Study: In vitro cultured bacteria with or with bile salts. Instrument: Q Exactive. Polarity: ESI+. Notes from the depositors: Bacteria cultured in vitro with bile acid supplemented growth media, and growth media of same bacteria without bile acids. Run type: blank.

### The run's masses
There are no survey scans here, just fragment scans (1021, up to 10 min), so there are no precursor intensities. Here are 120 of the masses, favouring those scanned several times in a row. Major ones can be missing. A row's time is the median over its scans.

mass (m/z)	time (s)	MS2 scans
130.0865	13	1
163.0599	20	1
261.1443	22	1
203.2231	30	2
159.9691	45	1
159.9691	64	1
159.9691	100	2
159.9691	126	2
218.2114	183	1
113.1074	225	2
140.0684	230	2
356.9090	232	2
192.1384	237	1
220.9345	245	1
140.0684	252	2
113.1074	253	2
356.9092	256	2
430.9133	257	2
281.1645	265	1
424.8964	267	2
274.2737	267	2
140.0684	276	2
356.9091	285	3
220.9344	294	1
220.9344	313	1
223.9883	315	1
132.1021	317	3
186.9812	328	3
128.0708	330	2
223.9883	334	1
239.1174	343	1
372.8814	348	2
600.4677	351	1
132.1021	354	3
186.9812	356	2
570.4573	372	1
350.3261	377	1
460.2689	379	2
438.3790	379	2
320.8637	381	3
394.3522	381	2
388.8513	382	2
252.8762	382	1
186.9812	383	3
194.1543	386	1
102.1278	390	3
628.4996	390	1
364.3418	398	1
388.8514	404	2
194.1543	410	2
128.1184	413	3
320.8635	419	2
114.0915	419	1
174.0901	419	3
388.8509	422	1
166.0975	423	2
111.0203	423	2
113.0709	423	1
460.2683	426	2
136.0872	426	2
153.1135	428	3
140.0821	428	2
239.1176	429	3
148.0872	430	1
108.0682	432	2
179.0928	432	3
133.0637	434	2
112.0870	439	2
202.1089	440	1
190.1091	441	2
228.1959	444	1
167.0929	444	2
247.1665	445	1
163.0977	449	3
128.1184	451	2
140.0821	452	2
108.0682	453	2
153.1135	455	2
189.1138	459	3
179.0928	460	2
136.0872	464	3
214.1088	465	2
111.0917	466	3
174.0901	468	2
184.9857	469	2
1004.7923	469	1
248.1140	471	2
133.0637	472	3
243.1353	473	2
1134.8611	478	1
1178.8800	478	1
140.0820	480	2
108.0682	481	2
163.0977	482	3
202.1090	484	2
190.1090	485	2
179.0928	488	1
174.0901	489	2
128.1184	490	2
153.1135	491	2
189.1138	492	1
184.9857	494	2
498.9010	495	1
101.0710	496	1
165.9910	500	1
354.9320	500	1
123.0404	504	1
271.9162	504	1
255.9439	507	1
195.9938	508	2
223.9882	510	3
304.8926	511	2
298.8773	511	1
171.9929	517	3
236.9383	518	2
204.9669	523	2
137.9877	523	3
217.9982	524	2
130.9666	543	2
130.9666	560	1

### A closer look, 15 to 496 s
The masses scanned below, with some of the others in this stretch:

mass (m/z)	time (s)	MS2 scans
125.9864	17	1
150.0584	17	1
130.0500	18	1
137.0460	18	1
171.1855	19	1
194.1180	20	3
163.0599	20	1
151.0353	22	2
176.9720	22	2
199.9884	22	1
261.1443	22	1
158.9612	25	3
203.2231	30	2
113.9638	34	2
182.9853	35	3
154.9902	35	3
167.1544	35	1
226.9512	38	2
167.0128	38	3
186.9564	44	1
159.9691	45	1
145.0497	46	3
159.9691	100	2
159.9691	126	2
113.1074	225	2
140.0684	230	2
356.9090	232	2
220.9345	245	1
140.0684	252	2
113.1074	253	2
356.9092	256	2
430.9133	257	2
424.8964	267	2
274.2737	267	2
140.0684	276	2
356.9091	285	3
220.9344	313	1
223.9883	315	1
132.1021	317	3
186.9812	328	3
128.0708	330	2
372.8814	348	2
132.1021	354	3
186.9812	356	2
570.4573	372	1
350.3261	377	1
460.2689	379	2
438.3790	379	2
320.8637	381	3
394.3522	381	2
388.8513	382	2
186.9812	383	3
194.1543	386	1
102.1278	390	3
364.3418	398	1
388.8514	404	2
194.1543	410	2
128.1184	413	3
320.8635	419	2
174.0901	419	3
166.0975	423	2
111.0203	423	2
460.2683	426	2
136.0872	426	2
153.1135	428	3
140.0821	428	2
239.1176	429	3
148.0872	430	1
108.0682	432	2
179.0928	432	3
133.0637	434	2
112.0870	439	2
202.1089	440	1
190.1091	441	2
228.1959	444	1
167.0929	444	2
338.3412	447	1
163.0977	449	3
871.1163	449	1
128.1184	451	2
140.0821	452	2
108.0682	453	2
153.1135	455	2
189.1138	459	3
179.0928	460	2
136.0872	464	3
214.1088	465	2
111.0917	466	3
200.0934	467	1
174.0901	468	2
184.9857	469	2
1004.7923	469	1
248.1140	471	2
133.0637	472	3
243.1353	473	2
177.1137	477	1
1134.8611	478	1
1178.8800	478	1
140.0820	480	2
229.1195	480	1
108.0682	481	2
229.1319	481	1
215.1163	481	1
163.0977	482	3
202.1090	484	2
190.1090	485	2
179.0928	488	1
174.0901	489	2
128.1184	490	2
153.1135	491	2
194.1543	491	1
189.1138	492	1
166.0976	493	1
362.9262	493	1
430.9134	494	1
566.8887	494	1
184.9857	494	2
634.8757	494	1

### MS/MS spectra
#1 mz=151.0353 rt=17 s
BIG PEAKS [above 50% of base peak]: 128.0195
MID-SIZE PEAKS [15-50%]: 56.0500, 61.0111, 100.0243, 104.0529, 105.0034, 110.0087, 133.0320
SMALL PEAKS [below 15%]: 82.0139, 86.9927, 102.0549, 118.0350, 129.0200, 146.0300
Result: Probably not a sample metabolite as such: magnesium adduct ion, MgC5H7N2O2+. This scan alone may not settle the call.

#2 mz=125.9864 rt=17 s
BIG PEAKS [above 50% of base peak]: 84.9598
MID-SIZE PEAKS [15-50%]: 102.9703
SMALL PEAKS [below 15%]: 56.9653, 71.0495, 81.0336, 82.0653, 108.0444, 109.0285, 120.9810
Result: Probably not a sample metabolite as such: calcium adduct ion, CaC3H4NO2+.

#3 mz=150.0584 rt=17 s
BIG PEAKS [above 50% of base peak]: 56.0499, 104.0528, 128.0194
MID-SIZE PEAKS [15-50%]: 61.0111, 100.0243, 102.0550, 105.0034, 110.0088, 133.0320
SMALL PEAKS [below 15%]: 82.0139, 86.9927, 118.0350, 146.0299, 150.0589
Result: [M+H]+ of C5H11NO2S: Methionine, CSCCC(N)C(=O)O.
Peaks:
m/z 150.0589 C5H12NO2S+ (precursor)
m/z 133.0320 C5H9O2S+ (NH3 lost)
m/z 104.0528 C4H10NS+ (CH2O2 lost)
m/z 102.0550 C4H8NO2+ (CH4S lost)
m/z 61.0111 C2H5S+ (C3H7NO2 lost)
m/z 56.0499 C3H6N+ (C2H6O2S lost)
Ranked candidates for C5H11NO2S [M+H]+:
0.91 Methionine, CSCCC(N)C(=O)O
0.09 not listed

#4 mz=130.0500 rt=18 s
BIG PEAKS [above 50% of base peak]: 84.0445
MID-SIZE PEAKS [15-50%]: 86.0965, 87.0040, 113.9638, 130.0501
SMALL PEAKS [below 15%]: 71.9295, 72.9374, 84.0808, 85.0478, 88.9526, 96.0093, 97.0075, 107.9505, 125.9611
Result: Ion C5H8NO3+, likely [M+H]+ of C5H7NO3; structure open.
Peaks:
m/z 130.0501 C5H8NO3+ (precursor)
m/z 84.0445 C4H6NO+ (CH2O2 lost)
Ranked candidates:
0.14 Pyroglutamic acid, O=C1CCC(C(=O)O)N1 as [M+H]+
0.12 4-hydroxy-2,3-dihydro-1H-pyrrole-2-carboxylic acid, O=C(O)C1CC(O)=CN1 as [M+H]+
0.09 glutamic acid, NC(CCC(=O)O)C(=O)O as [M+H-H2O]+
0.65 not listed

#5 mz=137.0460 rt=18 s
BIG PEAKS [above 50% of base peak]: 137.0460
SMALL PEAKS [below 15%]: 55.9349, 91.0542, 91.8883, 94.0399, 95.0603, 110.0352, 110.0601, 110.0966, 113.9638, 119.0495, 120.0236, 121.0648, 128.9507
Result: Composition C5H5N4O+; not identified further. This scan alone may not settle the call.

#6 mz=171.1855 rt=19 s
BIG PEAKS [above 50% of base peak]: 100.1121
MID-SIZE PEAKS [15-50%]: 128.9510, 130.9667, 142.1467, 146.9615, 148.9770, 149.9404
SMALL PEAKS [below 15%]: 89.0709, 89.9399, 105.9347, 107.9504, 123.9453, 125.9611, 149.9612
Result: Ion C10H23N2+, likely [M+H]+ of C10H22N2; structure open. Some main peaks are unassigned, so the spectrum may be mixed.

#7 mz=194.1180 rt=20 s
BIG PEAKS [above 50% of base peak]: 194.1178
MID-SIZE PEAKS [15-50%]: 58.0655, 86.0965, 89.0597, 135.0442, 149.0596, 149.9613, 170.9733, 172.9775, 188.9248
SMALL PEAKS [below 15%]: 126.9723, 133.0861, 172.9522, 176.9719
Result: Ion C11H16NO2+, likely [M+H]+ of C11H15NO2; structure open.

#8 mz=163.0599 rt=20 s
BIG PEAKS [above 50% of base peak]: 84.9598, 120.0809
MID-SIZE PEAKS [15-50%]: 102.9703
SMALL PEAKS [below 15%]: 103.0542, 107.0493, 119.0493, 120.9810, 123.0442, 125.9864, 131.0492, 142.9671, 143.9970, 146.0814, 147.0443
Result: No confident formula. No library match.

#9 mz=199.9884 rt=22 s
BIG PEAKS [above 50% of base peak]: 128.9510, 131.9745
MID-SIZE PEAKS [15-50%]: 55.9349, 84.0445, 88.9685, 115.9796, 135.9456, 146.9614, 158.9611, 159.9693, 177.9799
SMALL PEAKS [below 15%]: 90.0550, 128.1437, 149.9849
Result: Reads as inorganic or metal-containing ion.

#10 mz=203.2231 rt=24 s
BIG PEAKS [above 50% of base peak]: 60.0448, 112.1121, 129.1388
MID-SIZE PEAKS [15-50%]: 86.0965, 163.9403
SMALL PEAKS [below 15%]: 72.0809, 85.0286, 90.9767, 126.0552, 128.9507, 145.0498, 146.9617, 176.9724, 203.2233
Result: Likely Spermine, NCCCNCCCCNCCCN or a close isomer (C10H26N4, [M+H]+). Some main peaks are unassigned, so the spectrum may be mixed.

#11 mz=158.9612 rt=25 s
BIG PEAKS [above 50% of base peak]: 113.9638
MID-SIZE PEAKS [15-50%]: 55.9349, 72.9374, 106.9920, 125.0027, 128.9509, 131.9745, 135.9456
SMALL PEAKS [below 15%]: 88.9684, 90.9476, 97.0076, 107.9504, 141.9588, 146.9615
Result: Reads as inorganic or metal-containing ion.

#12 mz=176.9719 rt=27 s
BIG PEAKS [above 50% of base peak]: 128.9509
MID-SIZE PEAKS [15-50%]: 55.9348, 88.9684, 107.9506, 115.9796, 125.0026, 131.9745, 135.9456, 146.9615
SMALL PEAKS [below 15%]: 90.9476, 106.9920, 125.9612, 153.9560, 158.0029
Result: Reads as inorganic or metal-containing ion.

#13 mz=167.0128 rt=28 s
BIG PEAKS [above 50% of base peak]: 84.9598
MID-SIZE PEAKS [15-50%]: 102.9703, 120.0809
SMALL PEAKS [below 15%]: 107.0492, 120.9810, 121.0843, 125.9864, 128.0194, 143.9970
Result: Probably not a sample metabolite as such: calcium adduct ion, CaC5H7N2O2+.

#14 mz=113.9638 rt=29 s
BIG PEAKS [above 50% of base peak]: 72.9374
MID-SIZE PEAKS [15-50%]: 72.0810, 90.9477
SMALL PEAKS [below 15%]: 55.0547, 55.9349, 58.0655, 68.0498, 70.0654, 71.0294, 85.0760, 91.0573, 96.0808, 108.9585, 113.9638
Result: Probably not a sample metabolite as such: iron adduct ion, FeC2H4NO+.

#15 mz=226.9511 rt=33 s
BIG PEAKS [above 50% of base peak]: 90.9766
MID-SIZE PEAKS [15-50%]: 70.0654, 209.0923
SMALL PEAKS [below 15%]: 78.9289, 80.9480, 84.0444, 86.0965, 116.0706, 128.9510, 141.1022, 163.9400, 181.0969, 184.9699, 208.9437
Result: Reads as salt cluster ion. This scan alone may not settle the call.

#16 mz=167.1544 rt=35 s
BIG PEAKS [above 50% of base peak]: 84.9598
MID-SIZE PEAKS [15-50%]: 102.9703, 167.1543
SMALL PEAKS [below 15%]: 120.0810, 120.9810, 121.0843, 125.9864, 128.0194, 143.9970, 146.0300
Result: Tentative composition C10H19N2+. The call may need more than this one scan. Some main peaks are unassigned, so the spectrum may be mixed.

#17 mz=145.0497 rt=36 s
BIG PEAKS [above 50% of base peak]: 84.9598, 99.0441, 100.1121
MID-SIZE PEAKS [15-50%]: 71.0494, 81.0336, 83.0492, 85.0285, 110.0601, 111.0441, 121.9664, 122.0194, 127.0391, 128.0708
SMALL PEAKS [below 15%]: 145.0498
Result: Composition C6H9O4+; not identified further. Some main peaks are unassigned, so the spectrum may be mixed.

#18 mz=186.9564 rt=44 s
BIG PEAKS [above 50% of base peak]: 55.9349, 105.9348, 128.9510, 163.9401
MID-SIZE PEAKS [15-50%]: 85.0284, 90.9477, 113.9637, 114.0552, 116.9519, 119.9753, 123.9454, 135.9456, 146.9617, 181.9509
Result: Reads as inorganic or metal-containing ion.

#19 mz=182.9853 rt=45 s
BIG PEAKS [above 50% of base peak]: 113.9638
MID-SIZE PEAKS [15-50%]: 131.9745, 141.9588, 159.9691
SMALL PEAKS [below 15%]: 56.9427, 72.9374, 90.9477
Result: Reads as inorganic or metal-containing ion.

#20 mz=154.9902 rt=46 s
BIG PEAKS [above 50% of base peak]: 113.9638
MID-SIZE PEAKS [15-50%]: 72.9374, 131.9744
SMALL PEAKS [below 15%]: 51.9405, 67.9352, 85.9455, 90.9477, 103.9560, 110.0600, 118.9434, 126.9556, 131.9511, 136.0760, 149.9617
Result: Reads as inorganic or metal-containing ion.

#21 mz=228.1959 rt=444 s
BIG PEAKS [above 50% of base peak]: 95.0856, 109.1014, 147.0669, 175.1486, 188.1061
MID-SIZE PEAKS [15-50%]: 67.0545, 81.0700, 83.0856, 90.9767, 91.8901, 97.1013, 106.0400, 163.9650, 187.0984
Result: Tentative composition C13H26NO2+.

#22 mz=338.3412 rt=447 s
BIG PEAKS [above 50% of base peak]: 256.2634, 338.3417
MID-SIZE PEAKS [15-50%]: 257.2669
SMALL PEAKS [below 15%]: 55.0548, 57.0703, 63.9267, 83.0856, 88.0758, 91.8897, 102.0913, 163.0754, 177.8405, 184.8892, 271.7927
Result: Likely N-cyclohexylhexadecanamide, CCCCCCCCCCCCCCCC(=O)NC1CCCCC1 or a close isomer (C22H43NO, [M+H]+).
Peaks:
m/z 338.3417 C22H44NO+ (precursor)
m/z 256.2634 C16H34NO+ (C6H10 lost)
m/z 102.0913 C5H12NO+
m/z 88.0758 C4H10NO+
m/z 83.0856 C6H11+
m/z 57.0703 C4H9+
m/z 55.0548 C4H7+

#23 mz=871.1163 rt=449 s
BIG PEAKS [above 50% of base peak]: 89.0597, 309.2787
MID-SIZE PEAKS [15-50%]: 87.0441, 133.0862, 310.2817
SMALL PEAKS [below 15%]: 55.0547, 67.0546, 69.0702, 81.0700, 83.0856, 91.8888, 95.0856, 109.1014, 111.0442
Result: Low-mass fragments fit 133.0862 C6H13O3+, 111.0442 C6H7O2+, 95.0856 C7H11+, 89.0597 C4H9O2+, 87.0441 C4H7O2+, 83.0856 C6H11+, 81.0700 C6H9+, 69.0702 C5H9+, 67.0546 C5H7+, 55.0547 C4H7+. Often a marker: 133.0862 (polyethylene glycol unit), 89.0597 (polyethylene glycol unit); isomers are possible. No confident formula. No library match.

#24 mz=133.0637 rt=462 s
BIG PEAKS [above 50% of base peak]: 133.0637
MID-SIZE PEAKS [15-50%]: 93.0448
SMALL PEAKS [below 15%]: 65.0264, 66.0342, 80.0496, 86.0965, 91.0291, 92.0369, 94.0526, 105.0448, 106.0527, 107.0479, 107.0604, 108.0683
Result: Precursor loses HCN to 106.0527. Low-mass fragments fit 105.0448 C6H5N2+, 93.0448 C5H5N2+, 91.0291 C5H3N2+, 86.0965 C5H12N+, 66.0342 C4H4N+. No confident formula. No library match.

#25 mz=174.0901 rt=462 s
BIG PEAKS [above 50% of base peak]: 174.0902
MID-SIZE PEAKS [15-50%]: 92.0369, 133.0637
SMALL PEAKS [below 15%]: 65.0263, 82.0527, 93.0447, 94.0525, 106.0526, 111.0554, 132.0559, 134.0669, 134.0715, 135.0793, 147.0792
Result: Precursor loses HCN to 147.0792. Low-mass fragments fit 134.0715 C7H8N3+, 132.0559 C7H6N3+. No confident formula. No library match.

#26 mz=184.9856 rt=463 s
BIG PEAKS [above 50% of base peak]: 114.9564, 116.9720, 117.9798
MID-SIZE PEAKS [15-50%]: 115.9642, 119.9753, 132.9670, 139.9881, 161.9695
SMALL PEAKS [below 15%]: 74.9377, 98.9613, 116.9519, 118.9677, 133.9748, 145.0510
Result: Reads as inorganic or metal-containing ion.

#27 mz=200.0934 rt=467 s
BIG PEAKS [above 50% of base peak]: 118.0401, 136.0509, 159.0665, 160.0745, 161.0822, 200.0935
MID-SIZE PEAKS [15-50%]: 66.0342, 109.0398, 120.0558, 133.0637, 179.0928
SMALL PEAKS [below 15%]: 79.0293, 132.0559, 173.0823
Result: Tentative composition C10H10N5+. The call may need more than this one scan.
Peaks:
m/z 200.0935 C10H10N5+ (precursor)
m/z 173.0823 C9H9N4+ (HCN lost)
m/z 161.0822 C8H9N4+ (C2HN lost)
m/z 160.0745 C8H8N4+•
m/z 159.0665 C8H7N4+ (C2H3N lost)
m/z 133.0637 C7H7N3+•
m/z 132.0559 C7H6N3+ (C3H4N2 lost)
m/z 120.0558 C6H6N3+ (C4H4N2 lost)
m/z 118.0401 C6H4N3+ (C4H6N2 lost)
m/z 79.0293 C4H3N2+ (C6H7N3 lost)
m/z 66.0342 C4H4N+ (C6H6N4 lost)

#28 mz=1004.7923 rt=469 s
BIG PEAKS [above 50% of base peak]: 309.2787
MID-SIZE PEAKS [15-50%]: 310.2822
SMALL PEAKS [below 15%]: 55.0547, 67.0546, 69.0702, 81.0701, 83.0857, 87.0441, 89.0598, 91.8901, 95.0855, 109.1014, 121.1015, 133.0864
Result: Ion C56H110NO13+, likely [M+NH4]+ of C56H106O13; structure open.
Peaks:
m/z 309.2787 C20H37O2+
m/z 95.0855 C7H11+
m/z 87.0441 C4H7O2+
m/z 81.0701 C6H9+
m/z 69.0702 C5H9+
Ranked candidates for C56H106O13 [M+NH4]+:
0.14 CCCCCCCCC=CCCCCCCCC(=O)OCCOCCOCCOCCOCCOCCOCCOCCOCCOCCOC(=O)CCCCCCCC=CCCCCCCCC (in silico)
0.86 not listed

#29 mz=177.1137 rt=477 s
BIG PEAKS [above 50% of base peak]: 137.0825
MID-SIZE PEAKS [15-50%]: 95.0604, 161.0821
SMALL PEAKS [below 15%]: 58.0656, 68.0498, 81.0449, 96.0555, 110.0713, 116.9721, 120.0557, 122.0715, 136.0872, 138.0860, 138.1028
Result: Tentative composition C9H13N4+. This ion alone may not settle the call.
Peaks:
m/z 161.0821 C8H9N4+ (CH4 lost)
m/z 138.1028 C7H12N3+ (C2HN lost)
m/z 137.0825 C6H9N4+ (C3H4 lost)
m/z 136.0872 C7H10N3+ (C2H3N lost)
m/z 122.0715 C6H8N3+ (C3H5N lost)
m/z 120.0557 C6H6N3+ (C3H7N lost)
m/z 110.0713 C5H8N3+ (C4H5N lost)
m/z 96.0555 C4H6N3+ (C5H7N lost)
m/z 95.0604 C5H7N2+ (C4H6N2 lost)
m/z 81.0449 C4H5N2+ (C5H8N2 lost)
m/z 68.0498 C4H6N+ (C5H7N3 lost)
m/z 58.0656 C3H8N+ (C6H5N3 lost)

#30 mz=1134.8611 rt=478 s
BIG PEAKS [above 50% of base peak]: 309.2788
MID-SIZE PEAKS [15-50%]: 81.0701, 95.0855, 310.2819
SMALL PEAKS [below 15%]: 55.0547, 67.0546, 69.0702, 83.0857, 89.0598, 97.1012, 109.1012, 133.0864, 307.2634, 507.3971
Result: Low-mass fragments fit 133.0864 C6H13O3+, 109.1012 C8H13+, 97.1012 C7H13+, 95.0855 C7H11+, 89.0598 C4H9O2+, 83.0857 C6H11+, 81.0701 C6H9+, 69.0702 C5H9+, 67.0546 C5H7+, 55.0547 C4H7+. No confident formula. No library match.

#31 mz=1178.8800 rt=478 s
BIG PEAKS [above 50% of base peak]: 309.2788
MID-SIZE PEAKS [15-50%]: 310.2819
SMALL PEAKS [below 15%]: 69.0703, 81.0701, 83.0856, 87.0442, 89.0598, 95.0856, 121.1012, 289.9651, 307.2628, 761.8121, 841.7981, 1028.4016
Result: Tentative composition C71H120NO12+.
Peaks:
m/z 761.8121 C52H105O2+
m/z 309.2788 C20H37O2+
m/z 307.2628 C20H35O2+
m/z 121.1012 C9H13+
m/z 95.0856 C7H11+
m/z 87.0442 C4H7O2+
m/z 83.0856 C6H11+
m/z 81.0701 C6H9+
m/z 69.0703 C5H9+

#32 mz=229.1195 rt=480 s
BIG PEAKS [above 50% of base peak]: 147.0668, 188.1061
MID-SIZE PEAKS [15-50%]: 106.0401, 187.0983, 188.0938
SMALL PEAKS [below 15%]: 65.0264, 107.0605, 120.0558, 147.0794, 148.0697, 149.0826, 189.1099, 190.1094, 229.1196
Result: Tentative composition C11H13N6+. The call may need more than this one scan.
Peaks:
m/z 229.1196 C11H13N6+ (precursor)
m/z 188.1061 C10H12N4+•
m/z 188.0938 C9H10N5+ (C2H3N lost)
m/z 187.0983 C10H11N4+ (CH2N2 lost)
m/z 149.0826 C7H9N4+ (C4H4N2 lost)
m/z 147.0794 C8H9N3+•
m/z 147.0668 C7H7N4+ (C4H6N2 lost)
m/z 120.0558 C6H6N3+ (C5H7N3 lost)
m/z 107.0605 C6H7N2+ (C5H6N4 lost)
m/z 106.0401 C5H4N3+ (C6H9N3 lost)

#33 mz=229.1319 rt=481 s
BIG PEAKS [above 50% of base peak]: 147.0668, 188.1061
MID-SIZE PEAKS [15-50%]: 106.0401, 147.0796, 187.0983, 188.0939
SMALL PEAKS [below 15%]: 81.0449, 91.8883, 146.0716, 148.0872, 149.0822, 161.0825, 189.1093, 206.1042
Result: Low-mass fragments fit 161.0825 C8H9N4+, 81.0449 C4H5N2+. No confident formula. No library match.

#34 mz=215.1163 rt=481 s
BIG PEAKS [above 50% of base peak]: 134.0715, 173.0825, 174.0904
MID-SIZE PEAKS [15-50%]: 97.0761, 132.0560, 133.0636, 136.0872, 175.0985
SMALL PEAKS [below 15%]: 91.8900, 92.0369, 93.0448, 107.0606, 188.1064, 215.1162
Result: Precursor loses HCN to 188.1064. Low-mass fragments fit 173.0825 C9H9N4+, 136.0872 C7H10N3+, 107.0606 C6H7N2+, 97.0761 C5H9N2+, 93.0448 C5H5N2+. No confident formula. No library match.

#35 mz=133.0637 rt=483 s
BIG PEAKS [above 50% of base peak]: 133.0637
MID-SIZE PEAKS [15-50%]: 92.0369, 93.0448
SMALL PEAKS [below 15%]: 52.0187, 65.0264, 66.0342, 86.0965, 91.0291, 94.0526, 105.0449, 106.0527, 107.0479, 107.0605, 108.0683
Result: Precursor loses HCN to 106.0527. Low-mass fragments fit 105.0449 C6H5N2+, 93.0448 C5H5N2+, 91.0291 C5H3N2+, 86.0965 C5H12N+, 66.0342 C4H4N+. No confident formula. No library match.

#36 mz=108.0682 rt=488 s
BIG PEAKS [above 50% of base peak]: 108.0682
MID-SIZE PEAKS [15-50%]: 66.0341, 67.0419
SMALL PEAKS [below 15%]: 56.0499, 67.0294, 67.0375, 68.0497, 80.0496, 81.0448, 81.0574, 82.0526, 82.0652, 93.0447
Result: Precursor loses HCN to 81.0574. Low-mass fragments fit 93.0447 C5H5N2+, 80.0496 C5H6N+, 68.0497 C4H6N+, 67.0294 C3H3N2+, 66.0341 C4H4N+. No confident formula. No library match.

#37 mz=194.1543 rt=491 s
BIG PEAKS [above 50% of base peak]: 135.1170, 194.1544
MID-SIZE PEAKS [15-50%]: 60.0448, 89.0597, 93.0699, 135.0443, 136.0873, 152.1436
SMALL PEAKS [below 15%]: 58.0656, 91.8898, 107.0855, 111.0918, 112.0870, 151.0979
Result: Composition C12H20NO+; not identified further. This scan alone may not settle the call.
Peaks:
m/z 194.1544 C12H20NO+ (precursor)
m/z 152.1436 C10H18N+ (C2H2O lost)
m/z 135.1170 C10H15+ (C2H5NO lost)
m/z 107.0855 C8H11+ (C4H9NO lost)
m/z 93.0699 C7H9+ (C5H11NO lost)
m/z 60.0448 C2H6NO+ (C10H14 lost)
m/z 58.0656 C3H8N+ (C9H12O lost)

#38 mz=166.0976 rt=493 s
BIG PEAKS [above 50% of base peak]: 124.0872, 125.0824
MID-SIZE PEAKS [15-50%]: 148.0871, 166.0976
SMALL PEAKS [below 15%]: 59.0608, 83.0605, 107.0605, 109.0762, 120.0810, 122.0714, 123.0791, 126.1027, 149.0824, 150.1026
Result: Ion C8H12N3O+, likely [M+H]+ of C8H11N3O; structure open.
Peaks:
m/z 166.0976 C8H12N3O+ (precursor)
m/z 148.0871 C8H10N3+ (H2O lost)
m/z 124.0872 C6H10N3+ (C2H2O lost)
m/z 122.0714 C6H8N3+ (C2H4O lost)
m/z 109.0762 C6H9N2+ (C2H3NO lost)
m/z 107.0605 C6H7N2+ (C2H5NO lost)
m/z 83.0605 C4H7N2+ (C4H5NO lost)
m/z 59.0608 C2H7N2+ (C6H5NO lost)
Ranked candidates for C8H11N3O [M+H]+:
0.09 N-(2,5-dimethylpyrimidin-4-yl)acetamide, CC(=O)Nc1nc(C)ncc1C (in silico)
0.04 CC(=O)Nc1cnc(C)nc1C (in silico)
0.04 CC(=O)Nc1nc(C)cnc1C (in silico)
0.83 not listed

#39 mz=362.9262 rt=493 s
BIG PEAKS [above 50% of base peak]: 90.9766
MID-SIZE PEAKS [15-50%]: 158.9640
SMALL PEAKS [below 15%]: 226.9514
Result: Reads as salt cluster ion.

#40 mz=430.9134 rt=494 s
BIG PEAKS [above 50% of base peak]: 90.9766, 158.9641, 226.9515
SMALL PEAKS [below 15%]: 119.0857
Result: Reads as salt cluster ion.

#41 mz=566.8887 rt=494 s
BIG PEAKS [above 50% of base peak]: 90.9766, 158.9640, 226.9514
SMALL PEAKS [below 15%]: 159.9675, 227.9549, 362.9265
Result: Reads as salt cluster ion.

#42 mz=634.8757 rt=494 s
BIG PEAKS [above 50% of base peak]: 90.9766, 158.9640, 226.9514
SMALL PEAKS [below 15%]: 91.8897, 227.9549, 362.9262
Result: Reads as salt cluster ion.

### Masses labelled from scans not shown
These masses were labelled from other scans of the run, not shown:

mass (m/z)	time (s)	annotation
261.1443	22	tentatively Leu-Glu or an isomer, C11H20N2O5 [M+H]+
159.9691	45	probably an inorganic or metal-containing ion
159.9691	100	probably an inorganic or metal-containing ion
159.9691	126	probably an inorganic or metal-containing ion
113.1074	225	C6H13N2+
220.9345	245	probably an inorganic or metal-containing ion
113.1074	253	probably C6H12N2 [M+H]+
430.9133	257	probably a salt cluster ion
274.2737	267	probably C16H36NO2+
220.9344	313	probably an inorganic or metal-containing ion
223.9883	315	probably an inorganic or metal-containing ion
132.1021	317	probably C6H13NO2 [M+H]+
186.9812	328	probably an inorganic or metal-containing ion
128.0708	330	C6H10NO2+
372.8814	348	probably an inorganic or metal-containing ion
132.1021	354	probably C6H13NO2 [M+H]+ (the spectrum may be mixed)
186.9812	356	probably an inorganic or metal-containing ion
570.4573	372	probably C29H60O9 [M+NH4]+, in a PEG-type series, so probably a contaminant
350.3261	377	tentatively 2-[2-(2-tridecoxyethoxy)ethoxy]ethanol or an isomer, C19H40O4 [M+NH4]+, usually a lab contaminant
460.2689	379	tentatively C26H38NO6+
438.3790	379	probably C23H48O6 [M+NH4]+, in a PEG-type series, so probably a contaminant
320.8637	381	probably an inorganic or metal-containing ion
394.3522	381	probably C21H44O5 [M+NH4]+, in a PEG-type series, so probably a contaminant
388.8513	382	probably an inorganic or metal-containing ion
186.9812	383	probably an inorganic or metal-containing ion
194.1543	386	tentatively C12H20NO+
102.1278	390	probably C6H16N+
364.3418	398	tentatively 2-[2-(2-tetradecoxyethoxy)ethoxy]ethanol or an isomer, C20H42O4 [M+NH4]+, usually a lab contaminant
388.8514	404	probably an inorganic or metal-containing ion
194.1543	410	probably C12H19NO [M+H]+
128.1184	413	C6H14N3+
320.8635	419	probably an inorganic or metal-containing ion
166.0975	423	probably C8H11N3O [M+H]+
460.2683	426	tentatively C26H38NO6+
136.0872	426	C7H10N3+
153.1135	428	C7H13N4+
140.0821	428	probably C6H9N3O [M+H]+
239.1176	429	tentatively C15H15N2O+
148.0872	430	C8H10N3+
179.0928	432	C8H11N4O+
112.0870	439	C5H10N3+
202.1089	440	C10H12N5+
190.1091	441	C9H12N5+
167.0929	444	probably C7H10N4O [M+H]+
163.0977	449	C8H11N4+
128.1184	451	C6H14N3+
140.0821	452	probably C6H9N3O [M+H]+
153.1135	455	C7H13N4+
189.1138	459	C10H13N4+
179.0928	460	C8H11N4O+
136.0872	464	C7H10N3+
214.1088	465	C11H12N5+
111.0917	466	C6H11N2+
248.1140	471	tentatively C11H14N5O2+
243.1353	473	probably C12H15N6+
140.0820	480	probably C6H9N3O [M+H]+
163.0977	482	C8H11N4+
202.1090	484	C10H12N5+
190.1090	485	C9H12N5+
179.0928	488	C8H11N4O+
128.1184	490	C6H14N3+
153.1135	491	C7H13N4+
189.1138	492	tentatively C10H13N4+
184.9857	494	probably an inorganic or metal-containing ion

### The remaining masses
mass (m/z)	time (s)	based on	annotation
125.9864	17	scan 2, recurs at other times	probably a calcium adduct ion (perhaps background, or a peak's tail)
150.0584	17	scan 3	Methionine, C5H11NO2S [M+H]+
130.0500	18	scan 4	probably C5H7NO3 [M+H]+
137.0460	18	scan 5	probably C5H5N4O+
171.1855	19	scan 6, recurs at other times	probably C10H22N2 [M+H]+ (the spectrum may be mixed) (perhaps background, or a peak's tail)
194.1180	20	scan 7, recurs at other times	probably C11H15NO2 [M+H]+ (perhaps background, or a peak's tail)
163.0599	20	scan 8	unknown
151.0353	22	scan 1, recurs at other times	probably a magnesium adduct ion (perhaps background, or a peak's tail)
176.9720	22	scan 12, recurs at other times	probably an inorganic or metal-containing ion (perhaps background, or a peak's tail)
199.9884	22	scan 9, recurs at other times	probably an inorganic or metal-containing ion (perhaps background, or a peak's tail)
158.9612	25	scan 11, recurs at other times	probably an inorganic or metal-containing ion (perhaps background, or a peak's tail)
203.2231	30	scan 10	likely Spermine or an isomer, C10H26N4 [M+H]+ (the spectrum may be mixed)
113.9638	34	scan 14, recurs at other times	probably an iron adduct ion (perhaps background, or a peak's tail)
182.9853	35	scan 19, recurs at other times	probably an inorganic or metal-containing ion (perhaps background, or a peak's tail)
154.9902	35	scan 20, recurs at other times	probably an inorganic or metal-containing ion (perhaps background, or a peak's tail)
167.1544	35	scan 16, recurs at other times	tentatively C10H19N2+ (the spectrum may be mixed) (perhaps background, or a peak's tail)
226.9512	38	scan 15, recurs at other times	probably a salt cluster ion (perhaps background, or a peak's tail)
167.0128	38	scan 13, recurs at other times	probably a calcium adduct ion (perhaps background, or a peak's tail)
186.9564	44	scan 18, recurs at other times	probably an inorganic or metal-containing ion (perhaps background, or a peak's tail)
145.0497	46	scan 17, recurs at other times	probably C6H9O4+ (the spectrum may be mixed) (perhaps background, or a peak's tail)
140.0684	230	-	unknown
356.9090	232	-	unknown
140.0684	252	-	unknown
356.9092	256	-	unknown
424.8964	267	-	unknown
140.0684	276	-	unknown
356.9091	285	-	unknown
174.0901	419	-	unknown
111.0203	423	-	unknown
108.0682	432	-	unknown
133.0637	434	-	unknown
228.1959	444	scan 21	tentatively C13H26NO2+
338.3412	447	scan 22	likely N-cyclohexylhexadecanamide or an isomer, C22H43NO [M+H]+, usually a lab contaminant
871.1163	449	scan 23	unknown
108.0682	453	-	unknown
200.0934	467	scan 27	tentatively C10H10N5+
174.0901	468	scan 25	unknown
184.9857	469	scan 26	probably an inorganic or metal-containing ion
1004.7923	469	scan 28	probably C56H106O13 [M+NH4]+
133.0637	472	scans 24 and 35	unknown
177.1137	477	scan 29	tentatively C9H13N4+
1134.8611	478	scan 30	unknown
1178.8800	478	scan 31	tentatively C71H120NO12+
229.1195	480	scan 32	tentatively C11H13N6+
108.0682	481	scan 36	unknown
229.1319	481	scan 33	unknown
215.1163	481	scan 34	unknown
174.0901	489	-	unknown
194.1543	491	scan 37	probably C12H20NO+
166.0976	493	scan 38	probably C8H11N3O [M+H]+
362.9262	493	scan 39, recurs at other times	probably a salt cluster ion (perhaps background, or a peak's tail)
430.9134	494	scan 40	probably a salt cluster ion
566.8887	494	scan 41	probably a salt cluster ion
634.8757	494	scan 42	probably a salt cluster ion